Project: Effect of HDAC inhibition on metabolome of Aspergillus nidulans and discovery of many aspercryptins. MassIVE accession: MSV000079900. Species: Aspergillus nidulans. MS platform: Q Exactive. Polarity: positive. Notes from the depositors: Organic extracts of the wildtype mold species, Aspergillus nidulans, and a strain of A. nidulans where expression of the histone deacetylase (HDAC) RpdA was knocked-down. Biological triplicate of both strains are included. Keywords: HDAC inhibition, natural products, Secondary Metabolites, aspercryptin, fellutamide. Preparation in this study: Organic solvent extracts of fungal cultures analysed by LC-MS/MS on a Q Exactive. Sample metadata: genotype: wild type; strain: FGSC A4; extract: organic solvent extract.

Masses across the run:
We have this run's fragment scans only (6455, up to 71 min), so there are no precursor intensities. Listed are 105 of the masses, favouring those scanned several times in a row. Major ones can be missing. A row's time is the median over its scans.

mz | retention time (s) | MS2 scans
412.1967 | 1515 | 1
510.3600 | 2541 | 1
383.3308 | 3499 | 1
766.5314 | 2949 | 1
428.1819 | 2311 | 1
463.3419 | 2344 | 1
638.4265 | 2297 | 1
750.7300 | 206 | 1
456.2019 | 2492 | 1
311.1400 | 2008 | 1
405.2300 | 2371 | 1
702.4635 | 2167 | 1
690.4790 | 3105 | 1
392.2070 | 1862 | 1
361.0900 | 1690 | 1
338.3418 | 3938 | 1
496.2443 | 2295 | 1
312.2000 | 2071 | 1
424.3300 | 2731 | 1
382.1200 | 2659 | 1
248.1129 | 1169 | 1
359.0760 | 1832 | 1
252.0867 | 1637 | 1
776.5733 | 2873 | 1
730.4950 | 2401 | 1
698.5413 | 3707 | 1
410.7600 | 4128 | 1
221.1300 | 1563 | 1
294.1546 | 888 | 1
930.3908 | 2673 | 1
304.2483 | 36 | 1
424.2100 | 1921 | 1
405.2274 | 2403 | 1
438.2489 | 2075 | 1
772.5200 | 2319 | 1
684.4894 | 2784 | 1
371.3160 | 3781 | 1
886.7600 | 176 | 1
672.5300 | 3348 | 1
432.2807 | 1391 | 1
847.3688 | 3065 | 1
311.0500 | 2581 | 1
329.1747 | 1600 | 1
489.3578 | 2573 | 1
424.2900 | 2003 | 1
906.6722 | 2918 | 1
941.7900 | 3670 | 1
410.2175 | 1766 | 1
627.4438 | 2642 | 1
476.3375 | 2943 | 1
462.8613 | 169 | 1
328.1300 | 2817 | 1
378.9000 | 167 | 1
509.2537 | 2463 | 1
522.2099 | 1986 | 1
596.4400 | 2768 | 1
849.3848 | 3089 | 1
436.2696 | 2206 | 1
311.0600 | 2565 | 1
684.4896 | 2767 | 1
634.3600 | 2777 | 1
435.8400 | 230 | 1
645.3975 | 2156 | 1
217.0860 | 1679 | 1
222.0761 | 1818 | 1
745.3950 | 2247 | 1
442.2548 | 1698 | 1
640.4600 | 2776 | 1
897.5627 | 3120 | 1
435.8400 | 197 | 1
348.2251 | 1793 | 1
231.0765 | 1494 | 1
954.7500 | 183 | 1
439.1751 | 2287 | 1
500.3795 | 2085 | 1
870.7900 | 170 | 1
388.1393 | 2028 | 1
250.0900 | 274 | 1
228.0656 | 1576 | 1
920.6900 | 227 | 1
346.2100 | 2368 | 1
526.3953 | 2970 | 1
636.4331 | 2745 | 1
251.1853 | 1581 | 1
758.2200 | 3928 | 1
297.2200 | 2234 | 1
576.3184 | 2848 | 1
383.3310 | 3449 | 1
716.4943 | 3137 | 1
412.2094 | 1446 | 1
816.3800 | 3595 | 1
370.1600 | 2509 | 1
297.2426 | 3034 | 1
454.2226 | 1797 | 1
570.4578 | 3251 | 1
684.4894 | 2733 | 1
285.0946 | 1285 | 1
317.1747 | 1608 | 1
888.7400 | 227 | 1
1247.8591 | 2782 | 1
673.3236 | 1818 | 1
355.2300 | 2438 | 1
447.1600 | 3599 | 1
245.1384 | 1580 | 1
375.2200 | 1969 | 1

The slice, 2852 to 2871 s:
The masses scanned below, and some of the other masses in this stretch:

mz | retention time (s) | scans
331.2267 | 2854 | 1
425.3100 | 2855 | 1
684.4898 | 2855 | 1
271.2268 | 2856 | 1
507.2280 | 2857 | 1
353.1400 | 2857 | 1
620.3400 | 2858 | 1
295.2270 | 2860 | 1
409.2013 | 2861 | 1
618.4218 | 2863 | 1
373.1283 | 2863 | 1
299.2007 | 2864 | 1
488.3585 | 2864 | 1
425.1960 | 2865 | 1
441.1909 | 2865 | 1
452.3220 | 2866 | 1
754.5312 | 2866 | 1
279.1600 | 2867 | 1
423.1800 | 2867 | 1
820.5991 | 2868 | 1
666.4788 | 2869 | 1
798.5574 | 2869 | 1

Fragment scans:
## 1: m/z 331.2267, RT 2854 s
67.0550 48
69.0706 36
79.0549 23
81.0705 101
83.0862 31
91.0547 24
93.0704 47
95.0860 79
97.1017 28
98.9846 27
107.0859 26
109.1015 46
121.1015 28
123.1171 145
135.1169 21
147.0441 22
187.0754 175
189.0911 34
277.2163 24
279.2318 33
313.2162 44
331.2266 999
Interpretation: The ion is C21H31O3+.
Peaks: 67.0550 C5H7+; 69.0706 C5H9+; 79.0549 C6H7+; 81.0705 C6H9+; 83.0862 C6H11+; 91.0547 C7H7+; 93.0704 C7H9+; 95.0860 C7H11+; 97.1017 C7H13+; 107.0859 C8H11+; 109.1015 C8H13+; 121.1015 C9H13+; 123.1171 C9H15+; 135.1169 C10H15+; 147.0441 C9H7O2+; 187.0754 C12H11O2+; 189.0911 C12H13O2+; 277.2163 C18H29O2+ (C3H2O lost); 313.2162 C21H29O2+ (H2O lost); 331.2266 C21H31O3+ precursor

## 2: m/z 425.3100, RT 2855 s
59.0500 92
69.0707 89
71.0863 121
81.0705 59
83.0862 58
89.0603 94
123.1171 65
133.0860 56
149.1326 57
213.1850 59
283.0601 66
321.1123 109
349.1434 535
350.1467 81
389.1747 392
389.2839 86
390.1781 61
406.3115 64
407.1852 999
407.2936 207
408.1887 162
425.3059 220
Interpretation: Low-mass fragments fit 149.1326 C11H17+, 123.1171 C9H15+, 89.0603 C4H9O2+, 83.0862 C6H11+, 81.0705 C6H9+, 71.0863 C5H11+, 69.0707 C5H9+, 59.0500 C3H7O+. No confident formula. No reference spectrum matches.

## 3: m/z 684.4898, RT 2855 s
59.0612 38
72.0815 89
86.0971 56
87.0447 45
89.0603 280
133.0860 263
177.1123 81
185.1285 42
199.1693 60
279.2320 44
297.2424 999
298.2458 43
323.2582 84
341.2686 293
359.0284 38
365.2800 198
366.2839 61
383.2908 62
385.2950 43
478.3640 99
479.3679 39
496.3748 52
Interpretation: Likely formula C34H66O12 ([M+NH4]+, ion C34H70NO12+).
Peaks: 87.0447 C4H7O2+; 89.0603 C4H9O2+; 133.0860 C6H13O3+; 177.1123 C8H17O4+; 199.1693 C12H23O2+; 279.2320 C18H31O2+; 297.2424 C18H33O3+; 323.2582 C20H35O3+; 341.2686 C20H37O4+

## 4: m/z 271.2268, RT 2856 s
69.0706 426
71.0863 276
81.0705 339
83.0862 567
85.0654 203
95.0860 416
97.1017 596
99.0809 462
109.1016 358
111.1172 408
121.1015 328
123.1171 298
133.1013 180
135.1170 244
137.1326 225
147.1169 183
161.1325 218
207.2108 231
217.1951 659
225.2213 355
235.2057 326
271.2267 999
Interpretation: Level 3: related to the [M+H]+ ion of 12-Hydroxy lauric acid, O=C(O)CCCCCCCCCCCO, with +C4H6 (+54.0470 Da). That gives C16H30O3 ([M+H]+). The formula is firmer than the structure.
Peaks: 69.0706 C5H9+; 71.0863 C5H11+; 81.0705 C6H9+; 83.0862 C6H11+; 85.0654 C5H9O+; 95.0860 C7H11+; 97.1017 C7H13+; 99.0809 C6H11O+; 109.1016 C8H13+; 111.1172 C8H15+; 121.1015 C9H13+; 123.1171 C9H15+; 133.1013 C10H13+; 135.1170 C10H15+; 137.1326 C10H17+; 147.1169 C11H15+; 217.1951 C16H25+ (3 H2O lost); 235.2057 C16H27O+ (2 H2O lost); 271.2267 C16H31O3+ precursor

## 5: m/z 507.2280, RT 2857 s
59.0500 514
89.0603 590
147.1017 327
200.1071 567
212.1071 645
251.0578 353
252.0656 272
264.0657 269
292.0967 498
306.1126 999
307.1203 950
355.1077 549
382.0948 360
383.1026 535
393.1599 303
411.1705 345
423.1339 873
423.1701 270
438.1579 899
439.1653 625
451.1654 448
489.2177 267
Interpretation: Likely formula C32H30N2O4 ([M+H]+, ion C32H31N2O4+).
Peaks: 59.0500 C3H7O+; 147.1017 C7H15O3+; 200.1071 C13H14NO+; 212.1071 C14H14NO+; 251.0578 C15H9NO3+•; 252.0656 C15H10NO3+; 264.0657 C16H10NO3+; 292.0967 C18H14NO3+; 306.1126 C19H16NO3+; 307.1203 C19H17NO3+•; 355.1077 C22H15N2O3+; 382.0948 C23H14N2O4+•; 383.1026 C23H15N2O4+; 393.1599 C26H21N2O2+; 411.1705 C26H23N2O3+ (C6H8O lost); 423.1339 C26H19N2O4+ (C6H12 lost); 423.1701 C27H23N2O3+ (C5H8O lost); 438.1579 C27H22N2O4+•; 439.1653 C27H23N2O4+ (C5H8 lost); 451.1654 C28H23N2O4+ (C4H8 lost); 489.2177 C32H29N2O3+ (H2O lost)
Candidates for C32H30N2O4 [M+H]+, with the chance of each: Asterriquinone CT5, CC(C)=CCc1[nH]c2ccccc2c1C1=C(O)C(=O)C(c2c(CC=C(C)C)[nH]c3ccccc23)=C(O)C1=O (16%); CC(C)=CCc1ccc2c(C3=C(O)C(=O)C(c4c(CC=C(C)C)[nH]c5ccccc45)=C(O)C3=O)c[nH]c2c1 (7%); Demethylasterriquinone B1, C=CC(C)(C)c1[nH]c2ccccc2c1C1=C(O)C(=O)C(c2c[nH]c3c(CC=C(C)C)cccc23)=C(O)C1=O (4%); other (73%)

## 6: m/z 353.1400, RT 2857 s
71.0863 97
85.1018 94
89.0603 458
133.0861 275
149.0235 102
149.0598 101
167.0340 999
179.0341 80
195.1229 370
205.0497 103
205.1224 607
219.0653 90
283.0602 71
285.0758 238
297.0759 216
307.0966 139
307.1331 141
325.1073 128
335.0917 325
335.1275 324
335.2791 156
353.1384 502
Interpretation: The ion is C21H21O5+.
Peaks: 71.0863 C5H11+; 85.1018 C6H13+; 149.0235 C8H5O3+; 149.0598 C9H9O2+; 167.0340 C8H7O4+; 179.0341 C9H7O4+; 205.0497 C11H9O4+; 205.1224 C13H17O2+; 219.0653 C12H11O4+; 283.0602 C16H11O5+ (C5H10 lost); 285.0758 C16H13O5+ (C5H8 lost); 297.0759 C17H13O5+ (C4H8 lost); 307.0966 C19H15O4+ (C2H6O lost); 307.1331 C20H19O3+ (CH2O2 lost); 325.1073 C19H17O5+ (C2H4 lost); 335.1275 C21H19O4+ (H2O lost); 353.1384 C21H21O5+ precursor

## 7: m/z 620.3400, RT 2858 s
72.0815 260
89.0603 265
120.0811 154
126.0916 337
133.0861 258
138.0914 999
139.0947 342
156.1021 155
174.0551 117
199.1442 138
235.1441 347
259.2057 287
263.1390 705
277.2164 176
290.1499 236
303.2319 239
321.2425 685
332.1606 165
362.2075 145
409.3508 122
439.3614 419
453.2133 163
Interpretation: Low-mass fragments fit 120.0811 C8H10N+, 89.0603 C4H9O2+, 72.0815 C4H10N+. Commonly read as 120.0811 (phenylalanine immonium), 89.0603 (polyethylene glycol unit), though other structures fit. No confident formula. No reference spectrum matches.

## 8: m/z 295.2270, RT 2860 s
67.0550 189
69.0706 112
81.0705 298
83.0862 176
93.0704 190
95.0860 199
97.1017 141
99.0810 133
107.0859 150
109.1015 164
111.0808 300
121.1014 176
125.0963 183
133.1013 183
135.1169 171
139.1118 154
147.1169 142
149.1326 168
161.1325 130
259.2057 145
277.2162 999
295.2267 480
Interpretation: The ion is C18H31O3+.
Peaks: 67.0550 C5H7+; 69.0706 C5H9+; 81.0705 C6H9+; 83.0862 C6H11+; 93.0704 C7H9+; 95.0860 C7H11+; 97.1017 C7H13+; 99.0810 C6H11O+; 107.0859 C8H11+; 109.1015 C8H13+; 111.0808 C7H11O+; 121.1014 C9H13+; 125.0963 C8H13O+; 133.1013 C10H13+; 135.1169 C10H15+; 139.1118 C9H15O+; 147.1169 C11H15+; 149.1326 C11H17+; 161.1325 C12H17+; 259.2057 C18H27O+ (2 H2O lost); 277.2162 C18H29O2+ (H2O lost); 295.2267 C18H31O3+ precursor

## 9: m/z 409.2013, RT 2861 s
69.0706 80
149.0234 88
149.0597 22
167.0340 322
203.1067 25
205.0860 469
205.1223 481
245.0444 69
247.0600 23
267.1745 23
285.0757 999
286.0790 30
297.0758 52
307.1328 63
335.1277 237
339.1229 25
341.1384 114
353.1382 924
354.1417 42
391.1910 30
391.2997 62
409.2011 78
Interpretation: The ion is C25H29O5+.
Peaks: 69.0706 C5H9+; 149.0234 C8H5O3+; 167.0340 C8H7O4+; 205.0860 C12H13O3+; 205.1223 C13H17O2+; 245.0444 C13H9O5+; 285.0757 C16H13O5+; 297.0758 C17H13O5+; 307.1328 C20H19O3+; 335.1277 C21H19O4+ (C4H10O lost); 341.1384 C20H21O5+ (C5H8 lost); 353.1382 C21H21O5+ (C4H8 lost); 409.2011 C25H29O5+ precursor

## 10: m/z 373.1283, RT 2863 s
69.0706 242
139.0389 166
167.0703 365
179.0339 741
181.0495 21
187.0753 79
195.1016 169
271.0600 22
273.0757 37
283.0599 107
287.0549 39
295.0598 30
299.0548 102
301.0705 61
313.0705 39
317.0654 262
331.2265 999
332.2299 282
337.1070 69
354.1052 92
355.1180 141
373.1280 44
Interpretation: Likely formula C20H20O7 ([M+H]+, ion C20H21O7+).
Peaks: 69.0706 C5H9+; 139.0389 C7H7O3+; 167.0703 C9H11O3+; 179.0339 C9H7O4+; 187.0753 C12H11O2+; 195.1016 C11H15O3+; 283.0599 C16H11O5+ (C4H10O2 lost); 299.0548 C16H11O6+ (C4H10O lost); 301.0705 C16H13O6+ (C4H8O lost); 317.0654 C16H13O7+ (C4H8 lost); 337.1070 C20H17O5+ (2 H2O lost); 355.1180 C20H19O6+ (H2O lost); 373.1280 C20H21O7+ precursor

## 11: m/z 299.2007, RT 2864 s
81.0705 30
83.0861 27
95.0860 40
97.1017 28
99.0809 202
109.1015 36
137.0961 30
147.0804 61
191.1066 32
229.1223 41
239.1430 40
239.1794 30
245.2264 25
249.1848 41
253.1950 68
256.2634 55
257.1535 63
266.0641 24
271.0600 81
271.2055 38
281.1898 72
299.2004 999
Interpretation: The ion is C20H27O2+.
Peaks: 81.0705 C6H9+; 83.0861 C6H11+; 95.0860 C7H11+; 97.1017 C7H13+; 99.0809 C6H11O+; 109.1015 C8H13+; 137.0961 C9H13O+; 147.0804 C10H11O+; 191.1066 C12H15O2+; 229.1223 C15H17O2+ (C5H10 lost); 239.1430 C17H19O+ (C3H8O lost); 239.1794 C18H23+ (C2H4O2 lost); 249.1848 C16H25O2+ (C4H2 lost); 253.1950 C19H25+ (CH2O2 lost); 257.1535 C17H21O2+ (C3H6 lost); 271.2055 C19H27O+ (CO lost); 281.1898 C20H25O+ (H2O lost); 299.2004 C20H27O2+ precursor

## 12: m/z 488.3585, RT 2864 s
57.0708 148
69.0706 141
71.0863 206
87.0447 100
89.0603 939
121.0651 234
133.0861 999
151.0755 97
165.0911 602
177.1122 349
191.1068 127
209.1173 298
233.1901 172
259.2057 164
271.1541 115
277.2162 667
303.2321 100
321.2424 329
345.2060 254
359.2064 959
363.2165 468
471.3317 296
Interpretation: Likely CC(C)(C)CC(C)(C)c1ccc(OCCOCCOCCOCCOCCOCCO)cc1 (C26H46O7, [M+NH4]+). Class: Benzene and substituted derivatives.
Peaks: 57.0708 C4H9+; 69.0706 C5H9+; 71.0863 C5H11+; 87.0447 C4H7O2+; 121.0651 C8H9O+; 151.0755 C9H11O2+; 165.0911 C10H13O2+; 191.1068 C12H15O2+; 209.1173 C12H17O3+; 233.1901 C16H25O+; 259.2057 C18H27O+; 271.1541 C14H23O5+; 359.2064 C18H31O7+; 471.3317 C26H47O7+ (NH3 lost)
Candidates for C26H46O7 [M+NH4]+, with the chance of each: CC(C)(C)CC(C)(C)c1ccc(OCCOCCOCCOCCOCCOCCO)cc1 (75%); other (25%)

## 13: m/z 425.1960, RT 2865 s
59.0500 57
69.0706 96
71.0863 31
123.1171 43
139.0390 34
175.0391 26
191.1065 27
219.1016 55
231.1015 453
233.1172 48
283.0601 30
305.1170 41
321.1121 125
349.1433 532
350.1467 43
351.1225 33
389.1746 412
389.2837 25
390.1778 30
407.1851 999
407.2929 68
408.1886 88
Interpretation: The ion is C25H29O6+.
Peaks: 59.0500 C3H7O+; 69.0706 C5H9+; 123.1171 C9H15+; 219.1016 C13H15O3+; 231.1015 C14H15O3+; 233.1172 C14H17O3+; 305.1170 C20H17O3+; 321.1121 C20H17O4+; 349.1433 C22H21O4+ (C3H8O2 lost); 389.1746 C25H25O4+ (2 H2O lost); 407.1851 C25H27O5+ (H2O lost)

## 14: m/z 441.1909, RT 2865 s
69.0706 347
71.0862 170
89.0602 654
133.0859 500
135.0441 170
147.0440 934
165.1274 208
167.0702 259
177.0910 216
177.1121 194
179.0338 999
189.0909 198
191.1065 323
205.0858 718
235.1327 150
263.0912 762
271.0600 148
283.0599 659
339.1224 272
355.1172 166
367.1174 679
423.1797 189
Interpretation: Likely formula C25H28O7 ([M+H]+, ion C25H29O7+).
Peaks: 69.0706 C5H9+; 71.0862 C5H11+; 135.0441 C8H7O2+; 147.0440 C9H7O2+; 165.1274 C11H17O+; 167.0702 C9H11O3+; 177.0910 C11H13O2+; 179.0338 C9H7O4+; 189.0909 C12H13O2+; 191.1065 C12H15O2+; 205.0858 C12H13O3+; 235.1327 C14H19O3+; 263.0912 C14H15O5+; 271.0600 C15H11O5+; 283.0599 C16H11O5+; 339.1224 C20H19O5+; 355.1172 C20H19O6+ (C5H10O lost); 367.1174 C21H19O6+ (C4H10O lost); 423.1797 C25H27O6+ (H2O lost)

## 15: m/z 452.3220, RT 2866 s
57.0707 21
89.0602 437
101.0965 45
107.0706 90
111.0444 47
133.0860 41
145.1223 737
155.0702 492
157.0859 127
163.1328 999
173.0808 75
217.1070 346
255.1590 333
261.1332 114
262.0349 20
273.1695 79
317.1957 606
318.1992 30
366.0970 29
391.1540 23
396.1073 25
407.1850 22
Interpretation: Likely Bis[2-(2-butoxyethoxy)ethyl] hexandioate, CCCCOCCOCCOC(=O)CCCCC(=O)OCCOCCOCCCC (C22H42O8, [M+NH4]+).
Peaks: 89.0602 C4H9O2+; 101.0965 C6H13O+; 107.0706 C4H11O3+; 111.0444 C6H7O2+; 133.0860 C6H13O3+; 145.1223 C8H17O2+; 155.0702 C8H11O3+; 157.0859 C8H13O3+; 163.1328 C8H19O3+; 173.0808 C8H13O4+; 217.1070 C10H17O5+
Candidates for C22H42O8 [M+NH4]+, with the chance of each: Bis[2-(2-butoxyethoxy)ethyl] hexandioate, CCCCOCCOCCOC(=O)CCCCC(=O)OCCOCCOCCCC (71%); bis[2-[2-(2-methylpropoxy)ethoxy]ethyl] hexanedioate, CC(C)COCCOCCOC(=O)CCCCC(=O)OCCOCCOCC(C)C (7%); bis[2-(2-butoxyethoxy)ethyl] 3-methylpentanedioate, CCCCOCCOCCOC(=O)CC(C)CC(=O)OCCOCCOCCCC (3%); other (19%)

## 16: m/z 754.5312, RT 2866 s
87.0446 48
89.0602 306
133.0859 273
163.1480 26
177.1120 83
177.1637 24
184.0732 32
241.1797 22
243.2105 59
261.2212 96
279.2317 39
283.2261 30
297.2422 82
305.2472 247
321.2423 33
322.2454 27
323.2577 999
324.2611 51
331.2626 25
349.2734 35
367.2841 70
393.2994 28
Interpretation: Likely formula C38H72O13 ([M+NH4]+, ion C38H76NO13+).
Peaks: 87.0446 C4H7O2+; 89.0602 C4H9O2+; 133.0859 C6H13O3+; 177.1120 C8H17O4+; 243.2105 C18H27+; 261.2212 C18H29O+; 297.2422 C18H33O3+; 305.2472 C20H33O2+; 323.2577 C20H35O3+; 367.2841 C22H39O4+

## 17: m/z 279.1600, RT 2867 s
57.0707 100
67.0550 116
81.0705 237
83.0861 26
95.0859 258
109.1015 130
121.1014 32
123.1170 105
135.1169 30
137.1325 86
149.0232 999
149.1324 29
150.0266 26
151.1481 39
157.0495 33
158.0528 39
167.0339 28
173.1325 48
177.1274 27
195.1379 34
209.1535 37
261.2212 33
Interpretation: Likely formula C16H22O4 ([M+H]+, ion C16H23O4+).
Peaks: 57.0707 C4H9+; 67.0550 C5H7+; 81.0705 C6H9+; 95.0859 C7H11+; 109.1015 C8H13+; 123.1170 C9H15+; 137.1325 C10H17+; 149.0232 C8H5O3+; 173.1325 C13H17+
Candidates for C16H22O4 [M+H]+, with the chance of each: Dibutyl phthalate, CCCCOC(=O)c1ccccc1C(=O)OCCCC (23%); Diisobutyl phthalate, CC(C)COC(=O)c1ccccc1C(=O)OCC(C)C (7%); other (70%)

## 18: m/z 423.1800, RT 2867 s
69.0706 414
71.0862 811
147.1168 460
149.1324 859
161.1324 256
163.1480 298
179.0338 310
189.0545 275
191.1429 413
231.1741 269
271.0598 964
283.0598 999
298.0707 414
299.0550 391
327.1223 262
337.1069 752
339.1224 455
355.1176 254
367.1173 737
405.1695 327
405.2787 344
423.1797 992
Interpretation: Likely formula C25H26O6 ([M+H]+, ion C25H27O6+).
Peaks: 69.0706 C5H9+; 71.0862 C5H11+; 147.1168 C11H15+; 149.1324 C11H17+; 161.1324 C12H17+; 163.1480 C12H19+; 179.0338 C9H7O4+; 189.0545 C11H9O3+; 191.1429 C13H19O+; 271.0598 C15H11O5+; 283.0598 C16H11O5+; 299.0550 C16H11O6+; 327.1223 C19H19O5+ (C6H8O lost); 337.1069 C20H17O5+ (C5H10O lost); 339.1224 C20H19O5+ (C5H8O lost); 355.1176 C20H19O6+ (C5H8 lost); 367.1173 C21H19O6+ (C4H8 lost); 405.1695 C25H25O5+ (H2O lost); 423.1797 C25H27O6+ precursor

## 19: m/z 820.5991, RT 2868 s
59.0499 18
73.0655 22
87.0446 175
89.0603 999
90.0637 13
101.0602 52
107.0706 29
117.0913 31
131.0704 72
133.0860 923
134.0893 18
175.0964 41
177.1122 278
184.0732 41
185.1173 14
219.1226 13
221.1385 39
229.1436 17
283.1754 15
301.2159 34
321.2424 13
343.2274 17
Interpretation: Low-mass fragments fit 101.0602 C5H9O2+, 89.0603 C4H9O2+, 87.0446 C4H7O2+. Commonly read as 89.0603 (polyethylene glycol unit), though other structures fit. No confident formula. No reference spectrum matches.

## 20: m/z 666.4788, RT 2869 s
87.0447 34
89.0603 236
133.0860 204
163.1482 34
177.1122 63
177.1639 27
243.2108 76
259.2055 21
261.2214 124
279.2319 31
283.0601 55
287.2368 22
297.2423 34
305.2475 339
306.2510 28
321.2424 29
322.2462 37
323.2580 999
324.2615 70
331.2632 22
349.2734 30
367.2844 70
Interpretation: Tentative composition C34H68NO11+.
Peaks: 89.0603 C4H9O2+; 133.0860 C6H13O3+; 177.1122 C8H17O4+; 243.2108 C18H27+; 261.2214 C18H29O+; 305.2475 C20H33O2+; 323.2580 C20H35O3+
Candidates for C34H64O11 [M+NH4]+, with the chance of each: O=CCCCCCCCC=CCCCCCCCC(=O)OCCOCCOCCOCCOCCOCCOCCOCCO (in silico) (7%); CCCCCC1OC1CC=CCCCCCCCC(=O)OCCOCCOCCOCCOCCOCCOCCOCCO (in silico) (4%); other (89%)

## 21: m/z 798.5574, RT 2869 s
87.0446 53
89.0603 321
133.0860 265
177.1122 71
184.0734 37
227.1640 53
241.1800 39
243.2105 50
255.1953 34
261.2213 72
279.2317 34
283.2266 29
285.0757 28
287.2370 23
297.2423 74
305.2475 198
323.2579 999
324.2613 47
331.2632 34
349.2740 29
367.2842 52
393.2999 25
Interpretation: Likely formula C40H76O14 ([M+NH4]+, ion C40H80NO14+).
Peaks: 87.0446 C4H7O2+; 89.0603 C4H9O2+; 133.0860 C6H13O3+; 177.1122 C8H17O4+; 227.1640 C13H23O3+; 243.2105 C18H27+; 261.2213 C18H29O+; 297.2423 C18H33O3+; 305.2475 C20H33O2+; 323.2579 C20H35O3+; 367.2842 C22H39O4+

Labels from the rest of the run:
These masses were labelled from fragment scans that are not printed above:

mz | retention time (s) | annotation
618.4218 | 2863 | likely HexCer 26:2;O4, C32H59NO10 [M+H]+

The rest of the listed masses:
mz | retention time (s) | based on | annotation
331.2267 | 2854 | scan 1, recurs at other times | C21H31O3+ (perhaps background, or a peak's tail)
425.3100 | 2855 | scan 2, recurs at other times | unlabelled (perhaps background, or a peak's tail)
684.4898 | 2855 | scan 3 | probably C34H66O12 [M+NH4]+
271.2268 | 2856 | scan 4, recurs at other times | probably C16H30O3 [M+H]+ (perhaps background, or a peak's tail)
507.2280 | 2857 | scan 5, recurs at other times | probably C32H30N2O4 [M+H]+ (perhaps background, or a peak's tail)
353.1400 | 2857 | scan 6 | C21H21O5+
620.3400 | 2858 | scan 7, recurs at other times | unlabelled (perhaps background, or a peak's tail)
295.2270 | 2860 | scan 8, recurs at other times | C18H31O3+ (perhaps background, or a peak's tail)
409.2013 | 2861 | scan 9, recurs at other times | C25H29O5+ (perhaps background, or a peak's tail)
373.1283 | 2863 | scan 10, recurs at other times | probably C20H20O7 [M+H]+ (perhaps background, or a peak's tail)
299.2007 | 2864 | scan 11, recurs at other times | C20H27O2+ (perhaps background, or a peak's tail)
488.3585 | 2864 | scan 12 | likely CC(C)(C)CC(C)(C)c1ccc(OCCOCCOCCOCCOCCOCCO)cc1, C26H46O7 [M+NH4]+, usually a lab contaminant
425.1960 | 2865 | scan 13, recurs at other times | C25H29O6+ (perhaps background, or a peak's tail)
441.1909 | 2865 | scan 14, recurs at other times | probably C25H28O7 [M+H]+ (perhaps background, or a peak's tail)
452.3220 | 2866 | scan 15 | likely Bis[2-(2-butoxyethoxy)ethyl] hexandioate, C22H42O8 [M+NH4]+, usually a lab contaminant
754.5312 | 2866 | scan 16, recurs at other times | probably C38H72O13 [M+NH4]+ (perhaps background, or a peak's tail)
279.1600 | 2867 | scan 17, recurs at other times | probably C16H22O4 [M+H]+ (perhaps background, or a peak's tail)
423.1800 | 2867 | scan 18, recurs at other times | probably C25H26O6 [M+H]+ (perhaps background, or a peak's tail)
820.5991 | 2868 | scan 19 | unlabelled
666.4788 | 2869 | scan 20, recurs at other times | tentatively C34H68NO11+ (perhaps background, or a peak's tail)
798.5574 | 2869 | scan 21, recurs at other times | probably C40H76O14 [M+NH4]+ (perhaps background, or a peak's tail)